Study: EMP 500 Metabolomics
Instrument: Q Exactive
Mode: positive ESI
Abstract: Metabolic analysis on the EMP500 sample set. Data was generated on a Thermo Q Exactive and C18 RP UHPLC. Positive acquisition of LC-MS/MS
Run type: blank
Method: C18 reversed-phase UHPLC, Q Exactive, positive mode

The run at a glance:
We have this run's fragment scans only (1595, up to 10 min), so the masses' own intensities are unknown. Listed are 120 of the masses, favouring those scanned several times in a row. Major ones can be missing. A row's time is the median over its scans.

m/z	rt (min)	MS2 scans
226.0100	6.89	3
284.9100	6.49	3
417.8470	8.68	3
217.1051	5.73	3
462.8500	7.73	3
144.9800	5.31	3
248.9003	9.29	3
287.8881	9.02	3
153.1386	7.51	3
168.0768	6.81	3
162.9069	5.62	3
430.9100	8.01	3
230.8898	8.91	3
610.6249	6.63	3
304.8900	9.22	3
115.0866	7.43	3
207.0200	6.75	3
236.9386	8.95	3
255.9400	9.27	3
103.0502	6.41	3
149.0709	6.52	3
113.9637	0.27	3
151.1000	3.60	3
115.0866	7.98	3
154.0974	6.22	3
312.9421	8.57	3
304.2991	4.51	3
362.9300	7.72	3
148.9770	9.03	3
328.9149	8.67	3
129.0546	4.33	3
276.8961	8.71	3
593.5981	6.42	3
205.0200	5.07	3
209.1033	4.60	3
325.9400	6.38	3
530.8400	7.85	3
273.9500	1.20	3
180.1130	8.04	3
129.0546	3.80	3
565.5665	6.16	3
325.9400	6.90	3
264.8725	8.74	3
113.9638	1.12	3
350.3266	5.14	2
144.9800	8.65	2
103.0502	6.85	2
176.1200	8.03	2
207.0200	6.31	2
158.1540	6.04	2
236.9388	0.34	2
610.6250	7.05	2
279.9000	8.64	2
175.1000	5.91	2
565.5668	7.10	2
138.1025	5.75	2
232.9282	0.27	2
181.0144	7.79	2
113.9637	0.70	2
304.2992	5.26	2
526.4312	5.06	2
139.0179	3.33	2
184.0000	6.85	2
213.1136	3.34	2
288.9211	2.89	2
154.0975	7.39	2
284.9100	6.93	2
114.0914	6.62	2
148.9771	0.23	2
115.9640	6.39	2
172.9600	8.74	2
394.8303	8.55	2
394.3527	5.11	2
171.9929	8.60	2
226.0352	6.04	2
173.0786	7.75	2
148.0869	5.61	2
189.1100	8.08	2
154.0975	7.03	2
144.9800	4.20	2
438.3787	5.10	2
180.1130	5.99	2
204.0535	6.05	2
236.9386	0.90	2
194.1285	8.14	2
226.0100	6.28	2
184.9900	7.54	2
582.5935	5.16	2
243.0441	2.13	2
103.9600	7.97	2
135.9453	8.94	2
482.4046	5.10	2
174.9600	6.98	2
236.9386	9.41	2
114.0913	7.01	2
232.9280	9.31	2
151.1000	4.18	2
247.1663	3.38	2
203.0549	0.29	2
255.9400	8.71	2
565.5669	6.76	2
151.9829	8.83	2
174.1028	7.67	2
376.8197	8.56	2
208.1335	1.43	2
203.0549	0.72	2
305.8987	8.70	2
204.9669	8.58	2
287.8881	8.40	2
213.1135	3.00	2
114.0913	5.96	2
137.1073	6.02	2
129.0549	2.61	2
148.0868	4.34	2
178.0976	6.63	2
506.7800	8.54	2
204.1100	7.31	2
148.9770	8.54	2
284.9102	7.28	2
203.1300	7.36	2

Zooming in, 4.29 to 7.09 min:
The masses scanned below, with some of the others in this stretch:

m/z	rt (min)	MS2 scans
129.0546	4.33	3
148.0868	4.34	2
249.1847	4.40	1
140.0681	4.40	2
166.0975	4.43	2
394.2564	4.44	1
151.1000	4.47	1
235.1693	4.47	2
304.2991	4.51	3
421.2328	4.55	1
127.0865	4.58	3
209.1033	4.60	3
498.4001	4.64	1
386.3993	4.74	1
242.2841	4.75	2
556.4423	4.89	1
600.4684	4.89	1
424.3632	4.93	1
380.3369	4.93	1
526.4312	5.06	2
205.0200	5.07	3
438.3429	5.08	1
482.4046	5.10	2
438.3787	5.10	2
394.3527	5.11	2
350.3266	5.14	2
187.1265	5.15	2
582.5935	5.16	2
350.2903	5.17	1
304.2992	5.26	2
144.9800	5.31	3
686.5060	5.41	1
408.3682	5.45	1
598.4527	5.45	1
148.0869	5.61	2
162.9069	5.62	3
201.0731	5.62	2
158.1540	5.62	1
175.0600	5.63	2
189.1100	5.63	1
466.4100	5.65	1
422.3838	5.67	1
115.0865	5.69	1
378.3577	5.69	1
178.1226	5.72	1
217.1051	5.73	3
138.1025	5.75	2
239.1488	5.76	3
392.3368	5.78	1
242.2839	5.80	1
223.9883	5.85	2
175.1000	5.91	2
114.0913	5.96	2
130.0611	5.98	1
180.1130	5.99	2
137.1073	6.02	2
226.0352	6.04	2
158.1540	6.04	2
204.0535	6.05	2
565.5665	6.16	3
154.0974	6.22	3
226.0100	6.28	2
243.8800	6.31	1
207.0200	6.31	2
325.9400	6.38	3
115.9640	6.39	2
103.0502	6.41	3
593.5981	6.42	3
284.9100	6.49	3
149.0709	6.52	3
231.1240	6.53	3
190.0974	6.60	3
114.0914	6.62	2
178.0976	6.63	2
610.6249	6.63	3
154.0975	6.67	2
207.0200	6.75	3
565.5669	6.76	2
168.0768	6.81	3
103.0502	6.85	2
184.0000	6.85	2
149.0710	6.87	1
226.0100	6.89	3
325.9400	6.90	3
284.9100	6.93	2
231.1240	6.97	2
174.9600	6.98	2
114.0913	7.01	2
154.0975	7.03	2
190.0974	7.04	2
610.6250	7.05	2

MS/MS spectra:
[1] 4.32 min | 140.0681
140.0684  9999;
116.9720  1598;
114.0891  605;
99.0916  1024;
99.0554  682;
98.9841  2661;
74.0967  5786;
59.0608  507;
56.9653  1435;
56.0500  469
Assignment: Low-mass fragments fit 99.0554 C4H7N2O+, 56.0500 C3H6N+. Formula: undetermined. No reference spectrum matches.

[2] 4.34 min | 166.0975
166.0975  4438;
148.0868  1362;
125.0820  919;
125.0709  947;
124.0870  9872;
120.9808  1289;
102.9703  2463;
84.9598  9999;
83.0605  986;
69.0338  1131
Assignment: Ion formula probably C8H12N3O+.

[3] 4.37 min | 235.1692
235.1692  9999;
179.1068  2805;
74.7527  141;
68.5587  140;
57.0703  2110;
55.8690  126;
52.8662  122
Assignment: Likely 3,5-Ditert-butyl-4-hydroxybenzaldehyde, CC(C)(C)c1cc(C=O)cc(C(C)(C)C)c1O (C15H22O2, [M+H]+). (p = 0.88).
Peak formulas, by exact mass: 235.1692 = C15H23O2+ (precursor); 179.1068 = C11H15O2+ (C4H8 lost); 57.0703 = C4H9+
Possible structures for C15H22O2 [M+H]+ (probability): 3,5-Ditert-butyl-4-hydroxybenzaldehyde, CC(C)(C)c1cc(C=O)cc(C(C)(C)C)c1O: 0.88; 3,5-Di-tert-butylsalicylaldehyde, CC(C)(C)c1cc(C=O)c(O)c(C(C)(C)C)c1: 0.06; not listed: 0.06

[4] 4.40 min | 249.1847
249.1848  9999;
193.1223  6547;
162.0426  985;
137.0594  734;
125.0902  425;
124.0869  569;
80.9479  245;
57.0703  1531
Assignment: Likely 3',5'-Bis(tert-butyl)-4'-hydroxyacetophenone, CC(=O)c1cc(C(C)(C)C)c(O)c(C(C)(C)C)c1 (C16H24O2, [M+H]+). (p = 0.70).
Peak formulas, by exact mass: 249.1848 = C16H25O2+ (precursor); 193.1223 = C12H17O2+ (C4H8 lost); 137.0594 = C8H9O2+; 57.0703 = C4H9+
Possible structures for C16H24O2 [M+H]+ (probability): 3',5'-Bis(tert-butyl)-4'-hydroxyacetophenone, CC(=O)c1cc(C(C)(C)C)c(O)c(C(C)(C)C)c1: 0.70; methyl 3,5-ditert-butylbenzoate, COC(=O)c1cc(C(C)(C)C)cc(C(C)(C)C)c1: 0.06; 3,5-ditert-butyl-2-methoxybenzaldehyde, COc1c(C=O)cc(C(C)(C)C)cc1C(C)(C)C: 0.04; not listed: 0.20

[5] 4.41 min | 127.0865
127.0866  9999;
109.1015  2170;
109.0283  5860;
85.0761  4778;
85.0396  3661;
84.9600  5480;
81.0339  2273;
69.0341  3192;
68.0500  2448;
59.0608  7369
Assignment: Likely formula C6H10N2O ([M+H]+, ion C6H11N2O+). (p = 0.89).
Peak formulas, by exact mass: 127.0866 = C6H11N2O+ (precursor); 85.0761 = C4H9N2+ (C2H2O lost); 85.0396 = C3H5N2O+ (C3H6 lost); 81.0339 = C5H5O+ (CH6N2 lost); 69.0341 = C4H5O+ (C2H6N2 lost); 68.0500 = C4H6N+ (C2H5NO lost); 59.0608 = C2H7N2+ (C4H4O lost)
Possible structures for C6H10N2O [M+H]+ (probability): 2,4-dimethyl-4,5-dihydro-1H-pyrimidin-6-one, CC1=NC(C)CC(=O)N1: 0.51; 2,5-dimethyl-4,5-dihydro-1H-pyrimidin-6-one, CC1=NCC(C)C(=O)N1: 0.12; 2-methyl-1,4,5,6-tetrahydro-1,3-diazepin-7-one, CC1=NCCCC(=O)N1: 0.05; not listed: 0.32

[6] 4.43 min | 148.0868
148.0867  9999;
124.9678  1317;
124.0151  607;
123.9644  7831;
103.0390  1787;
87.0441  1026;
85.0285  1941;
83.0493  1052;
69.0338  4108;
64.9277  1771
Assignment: Ion formula probably C8H10N3+. The call may need more than this one scan. Some main peaks are unassigned, so the spectrum may be mixed.

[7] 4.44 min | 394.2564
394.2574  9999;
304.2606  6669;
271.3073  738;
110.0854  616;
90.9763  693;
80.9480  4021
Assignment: Ion formula probably C22H36NO5+. This scan alone may not settle the call.

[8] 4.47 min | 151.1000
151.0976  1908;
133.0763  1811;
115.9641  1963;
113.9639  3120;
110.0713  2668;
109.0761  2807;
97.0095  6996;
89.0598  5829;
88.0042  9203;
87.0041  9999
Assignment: Formula: undetermined. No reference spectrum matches.

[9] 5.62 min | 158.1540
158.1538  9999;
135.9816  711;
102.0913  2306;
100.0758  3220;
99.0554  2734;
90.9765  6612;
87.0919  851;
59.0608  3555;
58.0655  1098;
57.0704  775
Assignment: Ion formula probably C9H20NO+.

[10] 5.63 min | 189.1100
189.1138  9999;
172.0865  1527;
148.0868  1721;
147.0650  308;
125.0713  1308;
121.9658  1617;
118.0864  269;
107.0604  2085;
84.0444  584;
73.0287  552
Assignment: Low-mass fragments fit 118.0864 C5H12NO2+, 107.0604 C6H7N2+. Formula: undetermined. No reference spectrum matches.

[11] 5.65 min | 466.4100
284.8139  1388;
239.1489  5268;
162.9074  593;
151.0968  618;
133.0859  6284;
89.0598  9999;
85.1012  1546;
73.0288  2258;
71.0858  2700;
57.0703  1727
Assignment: [M+NH4]+ of C25H52O6; a weak lead is CCCCCCCCCCCCCCCOCCOCCOCCOCCOCCO or something close to it. (p = 0.57). Likely class: Organooxygen compounds.
Peak formulas, by exact mass: 239.1489 = C10H23O6+; 151.0968 = C6H15O4+; 85.1012 = C6H13+; 73.0288 = C3H5O2+; 71.0858 = C5H11+; 57.0703 = C4H9+

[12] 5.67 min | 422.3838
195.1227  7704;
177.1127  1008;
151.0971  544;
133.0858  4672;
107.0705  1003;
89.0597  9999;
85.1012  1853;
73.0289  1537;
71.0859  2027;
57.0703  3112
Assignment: [M+NH4]+ of C23H48O5; probably 2-[2-[2-(2-pentadecoxyethoxy)ethoxy]ethoxy]ethanol, CCCCCCCCCCCCCCCOCCOCCOCCOCCO or a near isomer. (p = 0.70). Likely class: Organooxygen compounds.
Peak formulas, by exact mass: 195.1227 = C8H19O5+; 151.0971 = C6H15O4+; 107.0705 = C4H11O3+; 85.1012 = C6H13+; 73.0289 = C3H5O2+; 71.0859 = C5H11+; 57.0703 = C4H9+

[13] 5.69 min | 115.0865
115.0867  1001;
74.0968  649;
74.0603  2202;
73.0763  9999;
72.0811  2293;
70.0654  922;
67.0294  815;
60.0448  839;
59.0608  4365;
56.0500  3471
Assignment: Likely formula C5H10N2O ([M+H]+, ion C5H11N2O+). (p = 0.89).
Peak formulas, by exact mass: 115.0867 = C5H11N2O+ (precursor); 74.0603 = C3H8NO+ (C2H3N lost); 73.0763 = C3H9N2+ (C2H2O lost); 72.0811 = C4H10N+ (HNCO lost); 70.0654 = C4H8N+ (CH3NO lost); 67.0294 = C3H3N2+; 60.0448 = C2H6NO+ (C3H5N lost); 59.0608 = C2H7N2+ (C3H4O lost); 56.0500 = C3H6N+ (C2H5NO lost)
Possible structures for C5H10N2O [M+H]+ (probability): N-(1-aminopropylidene)acetamide, CCC(N)=NC(C)=O: 0.06; N-ethanimidoyl-N-methylacetamide, CC(=N)N(C)C(C)=O: 0.05; not listed: 0.89

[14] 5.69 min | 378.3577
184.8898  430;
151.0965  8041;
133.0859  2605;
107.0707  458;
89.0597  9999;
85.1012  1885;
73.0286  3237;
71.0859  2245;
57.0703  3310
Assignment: [M+NH4]+ of C21H44O4; probably 2-[2-(2-pentadecoxyethoxy)ethoxy]ethanol, CCCCCCCCCCCCCCCOCCOCCOCCO or a near isomer. (p = 0.70). Likely class: Organooxygen compounds.
Peak formulas, by exact mass: 151.0965 = C6H15O4+; 107.0707 = C4H11O3+; 85.1012 = C6H13+; 73.0286 = C3H5O2+; 71.0859 = C5H11+; 57.0703 = C4H9+

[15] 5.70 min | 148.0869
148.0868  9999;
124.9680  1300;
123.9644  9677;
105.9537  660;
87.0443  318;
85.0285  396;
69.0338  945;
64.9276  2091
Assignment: Ion formula C8H10N3+; adduct and structure open. This scan alone may not settle the call. Some main peaks are unassigned, so the spectrum may be mixed.

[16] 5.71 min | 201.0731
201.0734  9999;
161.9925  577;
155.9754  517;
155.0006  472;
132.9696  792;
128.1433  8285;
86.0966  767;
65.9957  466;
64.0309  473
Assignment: Reads as inorganic or metal-containing ion. This scan alone may not settle the call. (p = 0.78)

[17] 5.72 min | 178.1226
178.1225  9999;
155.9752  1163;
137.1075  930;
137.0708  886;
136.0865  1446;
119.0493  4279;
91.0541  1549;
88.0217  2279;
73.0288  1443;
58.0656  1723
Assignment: Ion formula C11H16NO+; adduct and structure open.

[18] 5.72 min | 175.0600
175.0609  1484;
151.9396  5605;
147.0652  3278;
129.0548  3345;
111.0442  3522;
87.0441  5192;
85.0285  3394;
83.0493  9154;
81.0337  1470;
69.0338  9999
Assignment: Likely formula C7H10O5 ([M+H]+, ion C7H11O5+). (p = 0.73).
Peak formulas, by exact mass: 175.0609 = C7H11O5+ (precursor); 147.0652 = C6H11O4+ (CO lost); 129.0548 = C6H9O3+ (CH2O2 lost); 111.0442 = C6H7O2+ (CH2O2 + H2O lost); 87.0441 = C4H7O2+ (C3H4O3 lost); 85.0285 = C4H5O2+ (C3H6O3 lost); 83.0493 = C5H7O+ (C2H4O4 lost); 81.0337 = C5H5O+ (C2H6O4 lost); 69.0338 = C4H5O+
Possible structures (probability): O=COC1COC2C(O)COC12 as [M+H]+: 0.41; [2-(3,4-dihydroxyoxolan-2-yl)-2-hydroxyethyl] formate, O=COCC(O)C1OCC(O)C1O as [M+H-H2O]+: 0.06; 3,5,10,11-tetraoxatricyclo[6.2.1.02,6]undecan-7-ol, OC1C2COC(O2)C2OCOC12 as [M+H]+: 0.06; not listed: 0.47

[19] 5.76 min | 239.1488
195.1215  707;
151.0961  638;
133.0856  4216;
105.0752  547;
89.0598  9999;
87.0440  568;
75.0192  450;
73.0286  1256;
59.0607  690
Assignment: Likely pentaethylene glycol, OCCOCCOCCOCCOCCO (C10H22O6, [M+H]+). (p = 0.86). Likely class: Organooxygen compounds.
Peak formulas, by exact mass: 151.0961 = C6H15O4+ (C4H8O2 lost); 133.0856 = C6H13O3+; 89.0598 = C4H9O2+; 87.0440 = C4H7O2+; 73.0286 = C3H5O2+
Possible structures for C10H22O6 [M+H]+ (probability): pentaethylene glycol, OCCOCCOCCOCCOCCO: 0.86; not listed: 0.14

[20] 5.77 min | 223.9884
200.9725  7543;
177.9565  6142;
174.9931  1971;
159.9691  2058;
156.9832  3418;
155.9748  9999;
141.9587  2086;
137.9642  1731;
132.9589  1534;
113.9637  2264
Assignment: Reads as inorganic or metal-containing ion. (p = 0.80)

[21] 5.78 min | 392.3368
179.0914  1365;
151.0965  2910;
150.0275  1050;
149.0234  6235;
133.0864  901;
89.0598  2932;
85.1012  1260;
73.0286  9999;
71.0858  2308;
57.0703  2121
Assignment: Likely formula C21H42O5 ([M+NH4]+, ion C21H46NO5+). (p = 0.78).
Peak formulas, by exact mass: 179.0914 = C7H15O5+; 151.0965 = C6H15O4+; 85.1012 = C6H13+; 73.0286 = C3H5O2+; 71.0858 = C5H11+; 57.0703 = C4H9+
Possible structures for C21H42O5 [M+NH4]+ (probability): CCCCCCCCCCCCCCOCCOCCOCCOC=O (in silico): 0.19; not listed: 0.81

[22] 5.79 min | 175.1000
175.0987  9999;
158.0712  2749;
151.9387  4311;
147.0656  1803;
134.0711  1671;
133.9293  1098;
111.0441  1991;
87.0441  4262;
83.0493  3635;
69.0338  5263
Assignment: Formula: undetermined. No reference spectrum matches.

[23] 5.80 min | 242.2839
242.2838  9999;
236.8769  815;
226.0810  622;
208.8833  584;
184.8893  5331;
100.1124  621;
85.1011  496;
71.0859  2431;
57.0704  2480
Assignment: Ion formula C16H36N+; adduct and structure open.

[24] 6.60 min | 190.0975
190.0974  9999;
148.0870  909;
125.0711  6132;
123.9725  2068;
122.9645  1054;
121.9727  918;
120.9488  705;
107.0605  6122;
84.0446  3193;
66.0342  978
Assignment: Likely formula C10H11N3O ([M+H]+, ion C10H12N3O+). (p = 0.92).
Peak formulas, by exact mass: 190.0974 = C10H12N3O+ (precursor); 148.0870 = C8H10N3+ (C2H2O lost); 125.0711 = C6H9N2O+ (C4H3N lost); 107.0605 = C6H7N2+ (C4H5NO lost); 84.0446 = C4H6NO+; 66.0342 = C4H4N+
Possible structures for C10H11N3O [M+H]+ (probability): Cc1cc(C)n2c(=O)cc(C)nc2n1 (in silico): 0.20; not listed: 0.80

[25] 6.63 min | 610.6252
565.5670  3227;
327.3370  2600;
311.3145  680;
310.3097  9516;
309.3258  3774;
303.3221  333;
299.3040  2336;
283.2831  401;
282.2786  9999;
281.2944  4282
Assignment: Ion formula C38H80N3O2+; adduct and structure open. Another ion of the same compound would help confirm this. (p = 0.90).
Peak formulas, by exact mass: 565.5670 = C36H73N2O2+ (C2H7N lost); 327.3370 = C20H43N2O+; 310.3097 = C20H40NO+; 309.3258 = C20H41N2+; 299.3040 = C18H39N2O+; 282.2786 = C18H36NO+; 281.2944 = C18H37N2+

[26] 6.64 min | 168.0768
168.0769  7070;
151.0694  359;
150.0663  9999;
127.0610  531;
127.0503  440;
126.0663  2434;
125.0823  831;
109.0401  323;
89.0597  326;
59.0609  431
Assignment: Likely formula C7H9N3O2 ([M+H]+, ion C7H10N3O2+). (p = 0.97).
Peak formulas, by exact mass: 168.0769 = C7H10N3O2+ (precursor); 150.0663 = C7H8N3O+ (H2O lost); 127.0503 = C5H7N2O2+ (C2H3N lost); 126.0663 = C5H8N3O+ (C2H2O lost); 59.0609 = C2H7N2+
Possible structures for C7H9N3O2 [M+H]+ (probability): N-(6-methoxypyrimidin-4-yl)acetamide, COc1cc(NC(C)=O)ncn1: 0.06; CC(=O)c1c(N)nc(C)[nH]c1=O (in silico): 0.04; N-(2-methyl-6-oxo-1H-pyrimidin-4-yl)acetamide, CC(=O)Nc1cc(=O)[nH]c(C)n1 (in silico): 0.03; not listed: 0.87

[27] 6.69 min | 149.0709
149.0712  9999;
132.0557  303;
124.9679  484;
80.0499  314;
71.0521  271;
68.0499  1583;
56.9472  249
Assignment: Ion formula C8H9N2O+; adduct and structure open. (p = 0.97).
Peak formulas, by exact mass: 149.0712 = C8H9N2O+ (precursor); 80.0499 = C5H6N+ (C3H3NO lost); 68.0499 = C4H6N+ (C4H3NO lost)

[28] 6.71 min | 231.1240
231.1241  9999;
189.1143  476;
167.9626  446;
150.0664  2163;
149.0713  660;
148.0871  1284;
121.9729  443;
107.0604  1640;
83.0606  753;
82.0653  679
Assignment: Likely formula C12H14N4O ([M+H]+, ion C12H15N4O+). (p = 0.95).
Peak formulas, by exact mass: 231.1241 = C12H15N4O+ (precursor); 189.1143 = C10H13N4+ (C2H2O lost); 150.0664 = C7H8N3O+ (C5H7N lost); 149.0713 = C8H9N2O+ (C4H6N2 lost); 148.0871 = C8H10N3+ (C4H5NO lost); 107.0604 = C6H7N2+; 83.0606 = C4H7N2+; 82.0653 = C5H8N+
Possible structures for C12H14N4O [M+H]+ (probability): Cc1cc(-n2c(C)nc(C)cc2=O)nc(C)n1 (in silico): 0.06; Cc1cc(N2N=C(C3CC3)CC2=O)nc(C)n1: 0.04; not listed: 0.90

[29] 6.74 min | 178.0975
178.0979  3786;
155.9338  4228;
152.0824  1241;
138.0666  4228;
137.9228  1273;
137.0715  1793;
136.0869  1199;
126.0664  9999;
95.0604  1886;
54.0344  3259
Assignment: Ion formula C9H12N3O+; adduct and structure open. (p = 0.92).
Peak formulas, by exact mass: 178.0979 = C9H12N3O+ (precursor); 152.0824 = C7H10N3O+ (C2H2 lost); 138.0666 = C6H8N3O+ (C3H4 lost); 137.0715 = C7H9N2O+ (C2H3N lost); 136.0869 = C7H10N3+ (C2H2O lost); 126.0664 = C5H8N3O+ (C4H4 lost); 95.0604 = C5H7N2+ (C4H5NO lost); 54.0344 = C3H4N+

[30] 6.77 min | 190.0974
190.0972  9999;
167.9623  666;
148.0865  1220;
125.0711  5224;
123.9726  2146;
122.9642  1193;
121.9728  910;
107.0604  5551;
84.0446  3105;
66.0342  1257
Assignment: Likely formula C10H11N3O ([M+H]+, ion C10H12N3O+). (p = 0.92).
Peak formulas, by exact mass: 190.0972 = C10H12N3O+ (precursor); 148.0865 = C8H10N3+ (C2H2O lost); 125.0711 = C6H9N2O+ (C4H3N lost); 107.0604 = C6H7N2+ (C4H5NO lost); 84.0446 = C4H6NO+; 66.0342 = C4H4N+
Possible structures for C10H11N3O [M+H]+ (probability): Cc1cc(C)n2c(=O)cc(C)nc2n1 (in silico): 0.20; not listed: 0.80

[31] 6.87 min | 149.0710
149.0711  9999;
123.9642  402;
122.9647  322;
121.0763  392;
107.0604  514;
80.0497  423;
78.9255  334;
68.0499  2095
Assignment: Ion formula C8H9N2O+; adduct and structure open. (p = 1.00).
Peak formulas, by exact mass: 149.0711 = C8H9N2O+ (precursor); 121.0763 = C7H9N2+ (CO lost); 107.0604 = C6H7N2+ (C2H2O lost); 80.0497 = C5H6N+ (C3H3NO lost); 68.0499 = C4H6N+ (C4H3NO lost)

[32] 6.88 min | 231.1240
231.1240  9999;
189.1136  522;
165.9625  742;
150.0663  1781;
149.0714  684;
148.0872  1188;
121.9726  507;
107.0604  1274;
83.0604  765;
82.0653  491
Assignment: Likely formula C12H14N4O ([M+H]+, ion C12H15N4O+). (p = 0.95).
Peak formulas, by exact mass: 231.1240 = C12H15N4O+ (precursor); 189.1136 = C10H13N4+ (C2H2O lost); 150.0663 = C7H8N3O+ (C5H7N lost); 149.0714 = C8H9N2O+ (C4H6N2 lost); 148.0872 = C8H10N3+ (C4H5NO lost); 107.0604 = C6H7N2+; 83.0604 = C4H7N2+; 82.0653 = C5H8N+
Possible structures for C12H14N4O [M+H]+ (probability): Cc1cc(-n2c(C)nc(C)cc2=O)nc(C)n1 (in silico): 0.06; Cc1cc(N2N=C(C3CC3)CC2=O)nc(C)n1: 0.04; not listed: 0.90

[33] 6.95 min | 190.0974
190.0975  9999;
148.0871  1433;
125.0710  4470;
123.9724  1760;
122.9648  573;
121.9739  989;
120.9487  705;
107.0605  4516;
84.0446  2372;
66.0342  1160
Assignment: Likely formula C10H11N3O ([M+H]+, ion C10H12N3O+). (p = 0.92).
Peak formulas, by exact mass: 190.0975 = C10H12N3O+ (precursor); 148.0871 = C8H10N3+ (C2H2O lost); 125.0710 = C6H9N2O+ (C4H3N lost); 107.0605 = C6H7N2+ (C4H5NO lost); 84.0446 = C4H6NO+; 66.0342 = C4H4N+
Possible structures for C10H11N3O [M+H]+ (probability): Cc1cc(C)n2c(=O)cc(C)nc2n1 (in silico): 0.20; not listed: 0.80

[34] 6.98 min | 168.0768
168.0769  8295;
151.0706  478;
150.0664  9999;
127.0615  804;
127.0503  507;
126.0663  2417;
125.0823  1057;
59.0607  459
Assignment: Likely formula C7H9N3O2 ([M+H]+, ion C7H10N3O2+). (p = 0.97).
Peak formulas, by exact mass: 168.0769 = C7H10N3O2+ (precursor); 150.0664 = C7H8N3O+ (H2O lost); 127.0503 = C5H7N2O2+ (C2H3N lost); 126.0663 = C5H8N3O+ (C2H2O lost); 59.0607 = C2H7N2+
Possible structures for C7H9N3O2 [M+H]+ (probability): N-(6-methoxypyrimidin-4-yl)acetamide, COc1cc(NC(C)=O)ncn1: 0.06; CC(=O)c1c(N)nc(C)[nH]c1=O (in silico): 0.04; N-(2-methyl-6-oxo-1H-pyrimidin-4-yl)acetamide, CC(=O)Nc1cc(=O)[nH]c(C)n1 (in silico): 0.03; not listed: 0.87

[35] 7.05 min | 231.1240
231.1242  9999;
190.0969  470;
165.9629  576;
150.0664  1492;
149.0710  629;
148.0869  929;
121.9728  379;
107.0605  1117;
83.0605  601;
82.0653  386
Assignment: Ion formula C12H15N4O+; adduct and structure open. (p = 0.97).
Peak formulas, by exact mass: 231.1242 = C12H15N4O+ (precursor); 190.0969 = C10H12N3O+ (C2H3N lost); 150.0664 = C7H8N3O+ (C5H7N lost); 149.0710 = C8H9N2O+ (C4H6N2 lost); 148.0869 = C8H10N3+ (C4H5NO lost); 107.0605 = C6H7N2+; 83.0605 = C4H7N2+; 82.0653 = C5H8N+

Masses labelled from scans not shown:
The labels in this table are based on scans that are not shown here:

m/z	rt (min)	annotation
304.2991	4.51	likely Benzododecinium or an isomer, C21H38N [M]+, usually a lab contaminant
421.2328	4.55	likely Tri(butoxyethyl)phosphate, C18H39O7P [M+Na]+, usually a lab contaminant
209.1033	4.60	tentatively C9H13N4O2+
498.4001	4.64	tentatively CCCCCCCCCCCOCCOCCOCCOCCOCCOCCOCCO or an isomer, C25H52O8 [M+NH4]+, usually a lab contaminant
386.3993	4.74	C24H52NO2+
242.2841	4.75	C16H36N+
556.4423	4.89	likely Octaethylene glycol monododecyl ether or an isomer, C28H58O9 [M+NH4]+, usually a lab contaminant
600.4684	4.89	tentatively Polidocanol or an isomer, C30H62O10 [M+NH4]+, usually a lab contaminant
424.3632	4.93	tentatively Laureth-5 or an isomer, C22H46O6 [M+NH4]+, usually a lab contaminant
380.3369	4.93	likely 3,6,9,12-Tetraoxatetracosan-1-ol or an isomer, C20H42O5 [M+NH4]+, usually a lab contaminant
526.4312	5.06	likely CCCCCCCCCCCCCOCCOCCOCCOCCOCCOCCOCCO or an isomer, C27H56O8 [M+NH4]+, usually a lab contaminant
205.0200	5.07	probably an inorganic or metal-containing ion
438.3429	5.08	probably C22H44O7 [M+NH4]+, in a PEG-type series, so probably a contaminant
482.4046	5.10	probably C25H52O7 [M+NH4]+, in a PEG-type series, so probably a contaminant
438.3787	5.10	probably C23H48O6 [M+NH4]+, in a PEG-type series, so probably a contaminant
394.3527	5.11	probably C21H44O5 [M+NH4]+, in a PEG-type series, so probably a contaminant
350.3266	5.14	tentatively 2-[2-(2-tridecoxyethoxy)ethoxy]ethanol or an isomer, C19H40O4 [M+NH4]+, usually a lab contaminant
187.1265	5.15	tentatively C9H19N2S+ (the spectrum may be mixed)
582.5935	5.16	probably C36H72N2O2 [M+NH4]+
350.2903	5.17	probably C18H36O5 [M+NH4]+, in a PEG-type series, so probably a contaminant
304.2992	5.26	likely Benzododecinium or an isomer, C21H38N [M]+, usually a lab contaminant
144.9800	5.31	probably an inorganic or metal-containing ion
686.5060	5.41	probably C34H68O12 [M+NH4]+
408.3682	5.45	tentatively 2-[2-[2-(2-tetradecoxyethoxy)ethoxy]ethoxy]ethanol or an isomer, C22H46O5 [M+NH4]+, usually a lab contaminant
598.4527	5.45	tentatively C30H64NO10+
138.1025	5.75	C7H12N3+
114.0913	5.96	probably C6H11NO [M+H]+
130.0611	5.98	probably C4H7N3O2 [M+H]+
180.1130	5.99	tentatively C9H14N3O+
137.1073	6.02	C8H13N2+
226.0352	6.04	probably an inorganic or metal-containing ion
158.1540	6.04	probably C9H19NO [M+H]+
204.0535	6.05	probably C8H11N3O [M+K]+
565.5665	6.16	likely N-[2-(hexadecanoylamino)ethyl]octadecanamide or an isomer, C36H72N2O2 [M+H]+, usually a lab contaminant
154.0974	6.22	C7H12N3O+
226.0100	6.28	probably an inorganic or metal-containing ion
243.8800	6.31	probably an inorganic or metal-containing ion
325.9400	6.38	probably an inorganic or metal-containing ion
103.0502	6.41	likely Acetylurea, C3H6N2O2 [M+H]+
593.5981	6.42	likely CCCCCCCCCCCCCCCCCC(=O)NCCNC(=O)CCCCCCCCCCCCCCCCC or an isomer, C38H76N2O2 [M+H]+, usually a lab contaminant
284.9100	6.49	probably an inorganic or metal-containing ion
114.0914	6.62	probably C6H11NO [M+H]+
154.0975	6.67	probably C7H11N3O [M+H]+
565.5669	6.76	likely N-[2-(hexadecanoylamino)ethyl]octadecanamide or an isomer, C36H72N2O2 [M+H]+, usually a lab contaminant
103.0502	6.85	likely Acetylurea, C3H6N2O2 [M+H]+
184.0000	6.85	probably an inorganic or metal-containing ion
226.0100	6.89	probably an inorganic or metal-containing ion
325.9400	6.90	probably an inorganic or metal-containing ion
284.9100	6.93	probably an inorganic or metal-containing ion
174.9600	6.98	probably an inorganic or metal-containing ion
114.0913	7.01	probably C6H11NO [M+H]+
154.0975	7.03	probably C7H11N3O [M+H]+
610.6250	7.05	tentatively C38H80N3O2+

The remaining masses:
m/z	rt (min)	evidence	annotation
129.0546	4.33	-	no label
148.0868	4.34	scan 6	tentatively C8H10N3+ (the spectrum may be mixed)
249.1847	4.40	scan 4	likely 3',5'-Bis(tert-butyl)-4'-hydroxyacetophenone, C16H24O2 [M+H]+, usually a lab contaminant
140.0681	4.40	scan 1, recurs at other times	no label (perhaps background, or a peak's tail)
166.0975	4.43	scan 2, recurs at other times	tentatively C8H12N3O+ (perhaps background, or a peak's tail)
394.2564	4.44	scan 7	tentatively C22H36NO5+
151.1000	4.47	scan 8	no label
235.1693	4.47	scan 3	likely 3,5-Ditert-butyl-4-hydroxybenzaldehyde, C15H22O2 [M+H]+, usually a lab contaminant
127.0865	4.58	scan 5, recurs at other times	probably C6H10N2O [M+H]+ (perhaps background, or a peak's tail)
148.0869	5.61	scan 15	probably C8H10N3+ (the spectrum may be mixed)
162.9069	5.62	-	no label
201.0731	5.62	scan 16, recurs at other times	probably an inorganic or metal-containing ion (perhaps background, or a peak's tail)
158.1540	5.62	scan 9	tentatively C9H20NO+
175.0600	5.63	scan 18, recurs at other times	probably C7H10O5 [M+H]+ (perhaps background, or a peak's tail)
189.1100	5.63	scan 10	no label
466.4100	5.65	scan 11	tentatively CCCCCCCCCCCCCCCOCCOCCOCCOCCOCCO or an isomer, C25H52O6 [M+NH4]+, usually a lab contaminant
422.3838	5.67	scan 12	likely 2-[2-[2-(2-pentadecoxyethoxy)ethoxy]ethoxy]ethanol or an isomer, C23H48O5 [M+NH4]+, usually a lab contaminant
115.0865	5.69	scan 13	probably C5H10N2O [M+H]+
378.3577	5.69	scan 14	likely 2-[2-(2-pentadecoxyethoxy)ethoxy]ethanol or an isomer, C21H44O4 [M+NH4]+, usually a lab contaminant
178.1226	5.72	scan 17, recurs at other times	probably C11H16NO+ (perhaps background, or a peak's tail)
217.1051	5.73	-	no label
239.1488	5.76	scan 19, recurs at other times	likely pentaethylene glycol, C10H22O6 [M+H]+, usually a lab contaminant (perhaps background, or a peak's tail)
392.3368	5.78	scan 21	probably C21H42O5 [M+NH4]+
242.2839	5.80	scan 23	probably C16H36N+
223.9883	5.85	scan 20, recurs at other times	probably an inorganic or metal-containing ion (perhaps background, or a peak's tail)
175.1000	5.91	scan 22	no label
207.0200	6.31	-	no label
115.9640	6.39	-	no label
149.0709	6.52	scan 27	C8H9N2O+
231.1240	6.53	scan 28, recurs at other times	probably C12H14N4O [M+H]+ (perhaps background, or a peak's tail)
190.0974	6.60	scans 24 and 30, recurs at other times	probably C10H11N3O [M+H]+ (perhaps background, or a peak's tail)
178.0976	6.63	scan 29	C9H12N3O+
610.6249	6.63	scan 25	probably C38H80N3O2+
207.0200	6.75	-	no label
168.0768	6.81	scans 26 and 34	probably C7H9N3O2 [M+H]+
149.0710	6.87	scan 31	C8H9N2O+
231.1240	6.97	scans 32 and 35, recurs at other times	probably C12H14N4O [M+H]+ (perhaps background, or a peak's tail)
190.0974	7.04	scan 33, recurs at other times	probably C10H11N3O [M+H]+ (perhaps background, or a peak's tail)